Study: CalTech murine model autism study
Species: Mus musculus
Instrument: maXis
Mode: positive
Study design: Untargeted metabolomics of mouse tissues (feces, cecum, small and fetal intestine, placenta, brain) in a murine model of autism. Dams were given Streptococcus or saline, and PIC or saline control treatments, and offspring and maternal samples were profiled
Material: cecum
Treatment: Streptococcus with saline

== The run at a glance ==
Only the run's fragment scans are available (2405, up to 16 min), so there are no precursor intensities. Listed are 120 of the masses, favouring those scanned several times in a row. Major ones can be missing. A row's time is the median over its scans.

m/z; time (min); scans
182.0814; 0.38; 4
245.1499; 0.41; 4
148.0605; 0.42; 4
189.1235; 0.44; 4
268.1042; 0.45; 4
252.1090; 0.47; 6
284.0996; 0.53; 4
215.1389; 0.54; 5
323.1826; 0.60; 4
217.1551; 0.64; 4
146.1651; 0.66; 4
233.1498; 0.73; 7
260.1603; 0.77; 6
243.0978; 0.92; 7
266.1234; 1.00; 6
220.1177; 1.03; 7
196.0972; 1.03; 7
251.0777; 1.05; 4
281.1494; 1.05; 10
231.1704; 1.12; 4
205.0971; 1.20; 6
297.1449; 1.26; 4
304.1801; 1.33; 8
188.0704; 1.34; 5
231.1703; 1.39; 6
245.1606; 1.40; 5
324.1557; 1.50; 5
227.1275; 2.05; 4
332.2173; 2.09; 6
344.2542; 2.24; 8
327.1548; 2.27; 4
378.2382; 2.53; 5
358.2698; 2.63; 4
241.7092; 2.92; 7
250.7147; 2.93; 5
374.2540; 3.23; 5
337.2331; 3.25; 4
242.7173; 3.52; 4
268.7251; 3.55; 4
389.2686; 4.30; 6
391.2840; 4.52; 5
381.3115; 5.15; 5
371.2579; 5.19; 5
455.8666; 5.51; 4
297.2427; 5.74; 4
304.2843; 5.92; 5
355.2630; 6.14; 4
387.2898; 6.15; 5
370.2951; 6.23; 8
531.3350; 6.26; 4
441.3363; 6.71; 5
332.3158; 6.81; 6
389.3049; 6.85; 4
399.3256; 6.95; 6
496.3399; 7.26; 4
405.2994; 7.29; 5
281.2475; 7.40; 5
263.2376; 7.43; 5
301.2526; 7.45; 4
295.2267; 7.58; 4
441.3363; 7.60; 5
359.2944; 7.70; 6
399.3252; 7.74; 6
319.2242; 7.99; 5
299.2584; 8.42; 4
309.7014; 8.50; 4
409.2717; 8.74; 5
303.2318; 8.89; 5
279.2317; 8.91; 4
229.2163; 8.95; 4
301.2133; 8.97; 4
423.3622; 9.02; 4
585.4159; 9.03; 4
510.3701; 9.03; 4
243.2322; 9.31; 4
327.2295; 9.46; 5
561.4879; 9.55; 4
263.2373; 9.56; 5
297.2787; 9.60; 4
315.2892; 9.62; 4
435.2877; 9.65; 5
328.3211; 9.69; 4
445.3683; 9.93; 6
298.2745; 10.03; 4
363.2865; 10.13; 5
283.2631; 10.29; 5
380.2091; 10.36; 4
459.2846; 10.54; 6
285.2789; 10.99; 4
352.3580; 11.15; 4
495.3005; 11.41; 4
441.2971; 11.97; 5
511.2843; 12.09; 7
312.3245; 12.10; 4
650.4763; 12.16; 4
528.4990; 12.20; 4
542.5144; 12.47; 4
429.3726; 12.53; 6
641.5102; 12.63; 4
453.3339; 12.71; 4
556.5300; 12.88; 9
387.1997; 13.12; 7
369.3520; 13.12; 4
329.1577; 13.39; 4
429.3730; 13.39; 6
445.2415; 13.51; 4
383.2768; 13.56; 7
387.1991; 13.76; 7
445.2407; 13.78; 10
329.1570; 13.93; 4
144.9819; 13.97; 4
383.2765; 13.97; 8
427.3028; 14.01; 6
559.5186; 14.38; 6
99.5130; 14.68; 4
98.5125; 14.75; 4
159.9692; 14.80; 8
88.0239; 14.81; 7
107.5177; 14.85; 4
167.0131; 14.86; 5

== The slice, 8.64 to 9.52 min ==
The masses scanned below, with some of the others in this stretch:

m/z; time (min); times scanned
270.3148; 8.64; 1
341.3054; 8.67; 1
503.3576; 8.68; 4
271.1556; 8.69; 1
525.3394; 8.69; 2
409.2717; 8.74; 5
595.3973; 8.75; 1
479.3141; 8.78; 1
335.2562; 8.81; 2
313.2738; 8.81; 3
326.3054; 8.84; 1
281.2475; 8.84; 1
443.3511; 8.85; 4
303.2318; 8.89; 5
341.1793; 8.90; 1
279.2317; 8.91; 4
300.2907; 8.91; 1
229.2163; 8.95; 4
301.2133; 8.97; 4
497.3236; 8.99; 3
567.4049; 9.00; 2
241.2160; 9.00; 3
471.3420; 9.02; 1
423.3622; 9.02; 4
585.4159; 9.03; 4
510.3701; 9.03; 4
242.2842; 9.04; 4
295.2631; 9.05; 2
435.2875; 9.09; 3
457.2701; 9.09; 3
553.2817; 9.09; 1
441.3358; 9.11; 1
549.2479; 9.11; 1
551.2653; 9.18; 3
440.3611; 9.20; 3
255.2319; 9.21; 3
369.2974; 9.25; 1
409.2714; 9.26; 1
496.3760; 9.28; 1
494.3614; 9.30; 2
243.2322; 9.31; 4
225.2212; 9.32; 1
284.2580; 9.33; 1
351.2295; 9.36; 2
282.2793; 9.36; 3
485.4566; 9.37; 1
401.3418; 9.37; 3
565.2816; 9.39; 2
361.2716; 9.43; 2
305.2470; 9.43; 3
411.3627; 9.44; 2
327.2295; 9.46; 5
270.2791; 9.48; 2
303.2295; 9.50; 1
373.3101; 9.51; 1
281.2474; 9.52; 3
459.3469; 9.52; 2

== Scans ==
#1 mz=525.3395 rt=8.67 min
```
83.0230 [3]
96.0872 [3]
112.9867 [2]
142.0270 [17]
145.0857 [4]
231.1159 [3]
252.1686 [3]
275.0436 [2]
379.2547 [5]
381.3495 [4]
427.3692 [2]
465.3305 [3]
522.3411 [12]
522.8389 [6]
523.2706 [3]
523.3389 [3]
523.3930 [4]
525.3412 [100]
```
Best ion formula, uncertain: C27H50NaO8+. Another ion of the same compound would help confirm this.

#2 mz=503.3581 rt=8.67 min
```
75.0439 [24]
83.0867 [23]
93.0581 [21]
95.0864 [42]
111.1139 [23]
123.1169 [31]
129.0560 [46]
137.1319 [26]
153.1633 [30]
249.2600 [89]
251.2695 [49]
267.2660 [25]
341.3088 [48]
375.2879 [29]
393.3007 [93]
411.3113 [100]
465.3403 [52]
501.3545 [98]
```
Best ion formula, uncertain: C27H51O8+.

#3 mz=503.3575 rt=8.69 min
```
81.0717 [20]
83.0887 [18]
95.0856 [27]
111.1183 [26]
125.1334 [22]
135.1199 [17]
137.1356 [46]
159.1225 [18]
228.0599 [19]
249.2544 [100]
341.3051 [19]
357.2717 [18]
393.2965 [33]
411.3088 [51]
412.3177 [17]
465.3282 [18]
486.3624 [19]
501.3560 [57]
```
Best ion formula, uncertain: C27H51O8+. This scan alone may not settle the call. Some main peaks are unassigned, so the spectrum may be mixed.

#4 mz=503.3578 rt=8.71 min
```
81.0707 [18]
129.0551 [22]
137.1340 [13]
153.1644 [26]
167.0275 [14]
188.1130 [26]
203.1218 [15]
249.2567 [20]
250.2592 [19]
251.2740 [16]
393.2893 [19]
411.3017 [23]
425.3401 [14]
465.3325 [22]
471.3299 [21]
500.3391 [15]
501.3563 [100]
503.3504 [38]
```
Best ion formula, uncertain: C27H51O8+. This scan alone may not settle the call. Some main peaks are unassigned, so the spectrum may be mixed.

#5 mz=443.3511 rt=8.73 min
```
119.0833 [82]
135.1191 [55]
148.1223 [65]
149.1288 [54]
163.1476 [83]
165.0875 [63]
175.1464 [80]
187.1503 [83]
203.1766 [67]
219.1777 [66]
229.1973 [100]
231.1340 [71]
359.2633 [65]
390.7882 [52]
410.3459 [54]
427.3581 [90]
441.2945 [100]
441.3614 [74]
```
Best ion formula, uncertain: C29H47O3+. Some main peaks are unassigned, so the spectrum may be mixed.

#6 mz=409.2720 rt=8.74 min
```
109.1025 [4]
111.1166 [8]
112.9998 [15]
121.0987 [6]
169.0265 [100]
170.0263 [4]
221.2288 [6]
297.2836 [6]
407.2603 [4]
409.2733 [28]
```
Best ion formula, uncertain: C20H42O6P+. Confidence 0.58.
Structure candidates for C20H41O6P [M+H]+, most likely first:
  CCCCCCCCCCCCCCCC1OCC(COP(=O)(O)OC)O1 (in silico) 0.16
  none of these 0.84
Assigned peaks:
  409.2733 = precursor
  169.0265 = C4H10O5P+
  112.9998 = CH6O4P+
  111.1166 = C8H15+

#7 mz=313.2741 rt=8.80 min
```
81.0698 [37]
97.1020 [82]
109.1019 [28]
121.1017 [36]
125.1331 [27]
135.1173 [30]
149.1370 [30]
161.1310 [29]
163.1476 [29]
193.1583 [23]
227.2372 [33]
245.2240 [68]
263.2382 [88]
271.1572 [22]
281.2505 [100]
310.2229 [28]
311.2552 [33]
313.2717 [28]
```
Composition C19H37O3+; not identified further.

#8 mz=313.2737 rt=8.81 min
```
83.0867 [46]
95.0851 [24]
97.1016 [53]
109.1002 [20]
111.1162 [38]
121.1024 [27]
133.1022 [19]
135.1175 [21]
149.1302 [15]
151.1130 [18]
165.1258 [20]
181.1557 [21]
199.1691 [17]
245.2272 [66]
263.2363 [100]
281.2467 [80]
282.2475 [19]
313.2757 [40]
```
Composition C19H37O3+; not identified further. Confidence 1.00.
Assigned peaks:
  313.2757 = precursor
  281.2467 = C18H33O2+ (CH4O lost)
  263.2363 = C18H31O+
  245.2272 = C18H29+
  199.1691 = C12H23O2+ (C7H14O lost)
  135.1175 = C10H15+
  133.1022 = C10H13+
  111.1162 = C8H15+
  97.1016 = C7H13+
  95.0851 = C7H11+

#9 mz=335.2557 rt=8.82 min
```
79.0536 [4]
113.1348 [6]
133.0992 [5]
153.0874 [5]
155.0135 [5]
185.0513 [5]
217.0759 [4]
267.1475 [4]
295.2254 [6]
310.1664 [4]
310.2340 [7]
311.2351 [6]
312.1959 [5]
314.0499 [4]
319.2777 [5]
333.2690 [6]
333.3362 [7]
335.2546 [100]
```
Composition C19H36NaO3+; not identified further. Another ion of the same compound would help confirm this.

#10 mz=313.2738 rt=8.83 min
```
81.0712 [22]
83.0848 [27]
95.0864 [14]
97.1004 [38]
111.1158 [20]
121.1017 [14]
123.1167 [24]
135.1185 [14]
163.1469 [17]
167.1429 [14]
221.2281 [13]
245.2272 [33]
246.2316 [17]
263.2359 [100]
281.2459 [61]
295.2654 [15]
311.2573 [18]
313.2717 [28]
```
Composition C19H37O3+; not identified further. This scan alone may not settle the call. Confidence 0.91.
Assigned peaks:
  313.2717 = precursor
  263.2359 = C18H31O+
  245.2272 = C18H29+
  167.1429 = C11H19O+ (C8H18O2 lost)
  123.1167 = C9H15+ (C10H22O3 lost)
  121.1017 = C9H13+
  97.1004 = C7H13+
  95.0864 = C7H11+
  83.0848 = C6H11+

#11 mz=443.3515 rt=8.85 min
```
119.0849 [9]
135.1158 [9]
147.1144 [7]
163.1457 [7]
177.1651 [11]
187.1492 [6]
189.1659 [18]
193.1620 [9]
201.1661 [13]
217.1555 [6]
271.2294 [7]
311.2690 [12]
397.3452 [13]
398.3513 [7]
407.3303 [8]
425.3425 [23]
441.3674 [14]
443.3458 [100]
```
Losses from the precursor: H2O to 425.3425, 2 H2O to 407.3303, CH2O2 to 397.3452. By mass alone: 119.0849 C9H11+.

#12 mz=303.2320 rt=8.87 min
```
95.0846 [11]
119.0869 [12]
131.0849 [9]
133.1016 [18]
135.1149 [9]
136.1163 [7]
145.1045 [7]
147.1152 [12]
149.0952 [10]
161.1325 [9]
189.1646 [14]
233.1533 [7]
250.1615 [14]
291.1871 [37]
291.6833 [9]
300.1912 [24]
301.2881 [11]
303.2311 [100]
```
Composition C20H31O2+; not identified further.

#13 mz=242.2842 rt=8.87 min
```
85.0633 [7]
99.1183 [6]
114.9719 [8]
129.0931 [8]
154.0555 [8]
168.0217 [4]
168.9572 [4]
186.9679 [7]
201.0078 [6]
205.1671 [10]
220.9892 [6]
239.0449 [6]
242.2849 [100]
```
Best ion formula, uncertain: C16H36N+.

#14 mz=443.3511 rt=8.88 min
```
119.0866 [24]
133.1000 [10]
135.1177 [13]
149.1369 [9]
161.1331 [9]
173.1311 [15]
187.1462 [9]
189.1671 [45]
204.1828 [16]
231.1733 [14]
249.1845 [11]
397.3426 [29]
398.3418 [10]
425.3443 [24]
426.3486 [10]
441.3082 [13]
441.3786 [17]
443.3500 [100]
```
Best ion formula, uncertain: C29H47O3+.

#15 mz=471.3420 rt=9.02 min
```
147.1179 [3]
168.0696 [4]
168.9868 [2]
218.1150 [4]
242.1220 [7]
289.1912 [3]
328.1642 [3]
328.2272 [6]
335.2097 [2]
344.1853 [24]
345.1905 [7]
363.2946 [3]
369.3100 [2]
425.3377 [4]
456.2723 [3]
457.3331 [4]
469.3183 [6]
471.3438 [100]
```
Losses from the precursor: CH2O2 to 425.3377.

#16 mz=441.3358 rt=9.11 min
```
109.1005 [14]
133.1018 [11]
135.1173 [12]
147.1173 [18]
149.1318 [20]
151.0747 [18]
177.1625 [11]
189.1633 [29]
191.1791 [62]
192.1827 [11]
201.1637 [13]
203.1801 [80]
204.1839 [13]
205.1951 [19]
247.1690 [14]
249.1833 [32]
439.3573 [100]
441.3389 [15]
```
C29H45O3+; most likely C29H44O3 as [M+H]+. No structure assigned. Confidence 0.82.
Assigned peaks:
  441.3389 = precursor
  247.1690 = C16H23O2+ (C13H22O lost)
  205.1951 = C15H25+
  203.1801 = C15H23+
  201.1637 = C15H21+
  191.1791 = C14H23+
  189.1633 = C14H21+
  151.0747 = C9H11O2+
  149.1318 = C11H17+
  147.1173 = C11H15+
  135.1173 = C10H15+
  133.1018 = C10H13+
  109.1005 = C8H13+

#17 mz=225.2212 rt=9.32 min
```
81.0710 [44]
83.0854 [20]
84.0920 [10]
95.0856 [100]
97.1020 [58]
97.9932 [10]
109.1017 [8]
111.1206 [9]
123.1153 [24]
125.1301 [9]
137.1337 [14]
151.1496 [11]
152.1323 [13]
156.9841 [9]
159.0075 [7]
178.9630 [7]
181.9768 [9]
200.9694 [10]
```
Composition C15H29O+; not identified further. Another ion of the same compound would help confirm this. Confidence 0.97.
Assigned peaks:
  109.1017 = C8H13+ (C7H16O lost)
  97.1020 = C7H13+ (C8H16O lost)
  95.0856 = C7H11+ (C8H18O lost)
  83.0854 = C6H11+ (C9H18O lost)

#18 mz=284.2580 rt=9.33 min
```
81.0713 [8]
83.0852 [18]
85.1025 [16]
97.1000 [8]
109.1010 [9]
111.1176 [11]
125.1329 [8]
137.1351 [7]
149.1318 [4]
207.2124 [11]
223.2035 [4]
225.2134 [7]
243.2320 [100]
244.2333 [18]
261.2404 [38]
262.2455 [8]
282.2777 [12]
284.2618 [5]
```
Composition C17H34NO2+; not identified further. Another ion of the same compound would help confirm this. Confidence 0.94.
Assigned peaks:
  284.2618 = precursor
  243.2320 = C15H31O2+ (C2H3N lost)
  149.1318 = C11H17+
  125.1329 = C9H17+ (C8H17NO2 lost)
  111.1176 = C8H15+ (C9H19NO2 lost)
  109.1010 = C8H13+ (C9H21NO2 lost)
  83.0852 = C6H11+

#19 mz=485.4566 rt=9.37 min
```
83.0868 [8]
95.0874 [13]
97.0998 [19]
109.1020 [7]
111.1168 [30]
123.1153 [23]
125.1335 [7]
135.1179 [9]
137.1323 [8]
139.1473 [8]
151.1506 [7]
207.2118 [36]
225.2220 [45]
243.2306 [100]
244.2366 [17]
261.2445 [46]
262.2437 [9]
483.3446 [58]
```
Best ion formula, uncertain: C30H61O4+.

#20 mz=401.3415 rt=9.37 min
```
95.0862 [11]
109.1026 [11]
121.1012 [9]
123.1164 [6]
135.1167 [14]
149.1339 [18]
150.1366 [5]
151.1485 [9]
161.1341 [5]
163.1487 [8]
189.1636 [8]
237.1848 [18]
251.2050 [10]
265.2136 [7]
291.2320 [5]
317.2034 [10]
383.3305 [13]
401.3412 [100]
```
Composition C27H45O2+; not identified further.

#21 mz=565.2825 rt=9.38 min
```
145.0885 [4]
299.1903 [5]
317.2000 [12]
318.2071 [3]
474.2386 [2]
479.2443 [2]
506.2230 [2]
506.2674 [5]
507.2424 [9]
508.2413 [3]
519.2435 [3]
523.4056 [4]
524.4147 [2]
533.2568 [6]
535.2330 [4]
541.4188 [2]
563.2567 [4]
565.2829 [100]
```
Losses from the precursor: CH4O to 533.2568.

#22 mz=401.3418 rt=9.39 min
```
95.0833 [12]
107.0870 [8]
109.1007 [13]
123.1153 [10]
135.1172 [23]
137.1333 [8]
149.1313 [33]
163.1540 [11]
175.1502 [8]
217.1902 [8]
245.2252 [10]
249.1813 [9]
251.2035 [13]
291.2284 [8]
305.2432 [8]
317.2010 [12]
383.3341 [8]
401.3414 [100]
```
Composition C27H45O2+; not identified further.

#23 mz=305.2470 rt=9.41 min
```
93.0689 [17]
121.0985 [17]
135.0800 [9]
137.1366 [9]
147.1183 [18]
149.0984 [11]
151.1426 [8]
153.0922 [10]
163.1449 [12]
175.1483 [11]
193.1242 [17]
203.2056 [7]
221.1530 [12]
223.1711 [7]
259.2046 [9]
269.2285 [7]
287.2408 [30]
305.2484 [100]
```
Composition C20H33O2+; not identified further.

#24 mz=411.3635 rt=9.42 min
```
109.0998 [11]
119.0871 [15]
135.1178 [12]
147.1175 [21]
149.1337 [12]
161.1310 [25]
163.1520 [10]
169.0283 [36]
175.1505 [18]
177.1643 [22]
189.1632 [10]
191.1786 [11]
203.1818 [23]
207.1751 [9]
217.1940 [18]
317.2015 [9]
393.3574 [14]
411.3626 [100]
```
Best ion formula, uncertain: C29H47O+. This scan alone may not settle the call.

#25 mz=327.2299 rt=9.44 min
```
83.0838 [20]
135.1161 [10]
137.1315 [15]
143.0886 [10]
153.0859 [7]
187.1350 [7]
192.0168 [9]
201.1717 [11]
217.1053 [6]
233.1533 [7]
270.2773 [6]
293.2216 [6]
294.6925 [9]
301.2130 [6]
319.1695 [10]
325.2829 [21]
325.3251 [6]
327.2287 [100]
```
Composition C20H32NaO2+; not identified further. Another ion of the same compound would help confirm this.

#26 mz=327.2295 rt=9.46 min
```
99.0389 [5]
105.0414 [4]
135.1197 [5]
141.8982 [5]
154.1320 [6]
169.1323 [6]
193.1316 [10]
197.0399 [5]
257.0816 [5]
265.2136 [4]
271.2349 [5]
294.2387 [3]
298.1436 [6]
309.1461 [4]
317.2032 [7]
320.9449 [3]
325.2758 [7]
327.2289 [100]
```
Composition C20H32NaO2+; not identified further. Another ion of the same compound would help confirm this.

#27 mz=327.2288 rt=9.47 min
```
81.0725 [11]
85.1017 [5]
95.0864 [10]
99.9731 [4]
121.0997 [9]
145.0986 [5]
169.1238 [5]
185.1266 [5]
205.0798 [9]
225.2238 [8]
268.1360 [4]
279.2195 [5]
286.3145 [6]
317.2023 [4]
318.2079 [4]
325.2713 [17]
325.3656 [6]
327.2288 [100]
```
Composition C20H32NaO2+; not identified further. Another ion of the same compound would help confirm this.

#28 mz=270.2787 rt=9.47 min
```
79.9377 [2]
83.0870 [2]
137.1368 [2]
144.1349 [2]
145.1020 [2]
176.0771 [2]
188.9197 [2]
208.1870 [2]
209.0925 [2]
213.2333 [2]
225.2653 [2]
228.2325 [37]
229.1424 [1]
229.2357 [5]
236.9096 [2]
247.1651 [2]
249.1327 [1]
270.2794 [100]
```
Best ion formula, uncertain: C17H36NO+. This scan alone may not settle the call. Confidence 0.89.
Structure candidates for C17H35NO [M+H]+, most likely first:
  N-(propan-2-yl)tetradecanamide, CCCCCCCCCCCCCC(=O)NC(C)C 0.11
  Capsi-amide, CC(=O)NCCCCCCCCCCCCC(C)C 0.03
  12-methyl-N-propan-2-yltridecanamide, CC(C)CCCCCCCCCCC(=O)NC(C)C 0.03
  none of these 0.83
Assigned peaks:
  270.2794 = precursor
  228.2325 = C14H30NO+ (C3H6 lost)

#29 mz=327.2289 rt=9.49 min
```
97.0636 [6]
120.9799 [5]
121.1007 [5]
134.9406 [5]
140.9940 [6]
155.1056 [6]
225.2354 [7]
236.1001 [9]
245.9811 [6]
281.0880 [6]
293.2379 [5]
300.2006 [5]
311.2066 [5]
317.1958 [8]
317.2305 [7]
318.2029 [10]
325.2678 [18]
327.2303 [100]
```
Composition C20H32NaO2+; not identified further. Another ion of the same compound would help confirm this.

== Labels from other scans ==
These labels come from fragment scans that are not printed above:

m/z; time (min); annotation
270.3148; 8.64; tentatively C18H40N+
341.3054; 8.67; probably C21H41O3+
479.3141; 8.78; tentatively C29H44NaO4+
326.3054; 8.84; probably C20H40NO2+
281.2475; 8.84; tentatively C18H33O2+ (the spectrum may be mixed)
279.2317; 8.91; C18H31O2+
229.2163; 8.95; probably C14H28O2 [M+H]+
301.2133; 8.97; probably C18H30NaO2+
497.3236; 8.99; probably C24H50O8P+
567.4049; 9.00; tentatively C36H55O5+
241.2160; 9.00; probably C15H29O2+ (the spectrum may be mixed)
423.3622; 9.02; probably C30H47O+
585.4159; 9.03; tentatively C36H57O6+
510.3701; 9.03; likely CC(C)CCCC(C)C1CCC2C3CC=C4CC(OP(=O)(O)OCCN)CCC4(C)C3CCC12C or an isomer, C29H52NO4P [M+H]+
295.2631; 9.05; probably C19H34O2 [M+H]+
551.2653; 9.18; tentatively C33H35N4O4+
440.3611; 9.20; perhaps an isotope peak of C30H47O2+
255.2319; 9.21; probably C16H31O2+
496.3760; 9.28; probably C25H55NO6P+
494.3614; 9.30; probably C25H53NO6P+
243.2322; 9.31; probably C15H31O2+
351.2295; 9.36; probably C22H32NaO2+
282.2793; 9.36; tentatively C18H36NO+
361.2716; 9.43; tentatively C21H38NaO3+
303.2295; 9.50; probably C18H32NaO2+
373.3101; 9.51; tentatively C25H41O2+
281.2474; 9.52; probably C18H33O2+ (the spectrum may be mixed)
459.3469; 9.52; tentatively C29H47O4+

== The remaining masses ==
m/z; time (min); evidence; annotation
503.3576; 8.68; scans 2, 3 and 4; tentatively C27H51O8+
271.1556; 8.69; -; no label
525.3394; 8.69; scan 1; tentatively C27H50NaO8+
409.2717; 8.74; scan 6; tentatively C20H42O6P+
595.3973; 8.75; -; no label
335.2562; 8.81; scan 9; probably C19H36NaO3+
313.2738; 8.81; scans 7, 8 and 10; probably C19H37O3+
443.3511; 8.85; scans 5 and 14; tentatively C29H47O3+ (the spectrum may be mixed)
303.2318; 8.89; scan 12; probably C20H31O2+
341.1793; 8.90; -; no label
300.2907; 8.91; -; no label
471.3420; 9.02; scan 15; no label
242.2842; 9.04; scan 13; tentatively C16H36N+
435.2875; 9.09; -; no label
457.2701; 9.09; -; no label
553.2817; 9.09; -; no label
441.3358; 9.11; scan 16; probably C29H44O3 [M+H]+
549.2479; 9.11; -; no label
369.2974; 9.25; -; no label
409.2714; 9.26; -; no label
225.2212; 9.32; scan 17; probably C15H29O+
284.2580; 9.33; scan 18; probably C17H34NO2+
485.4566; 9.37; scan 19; tentatively C30H61O4+
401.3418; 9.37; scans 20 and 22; probably C27H45O2+
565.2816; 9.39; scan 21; no label
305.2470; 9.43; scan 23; probably C20H33O2+
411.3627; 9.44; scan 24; tentatively C29H47O+
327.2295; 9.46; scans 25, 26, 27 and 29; probably C20H32NaO2+
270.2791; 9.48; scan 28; tentatively C17H36NO+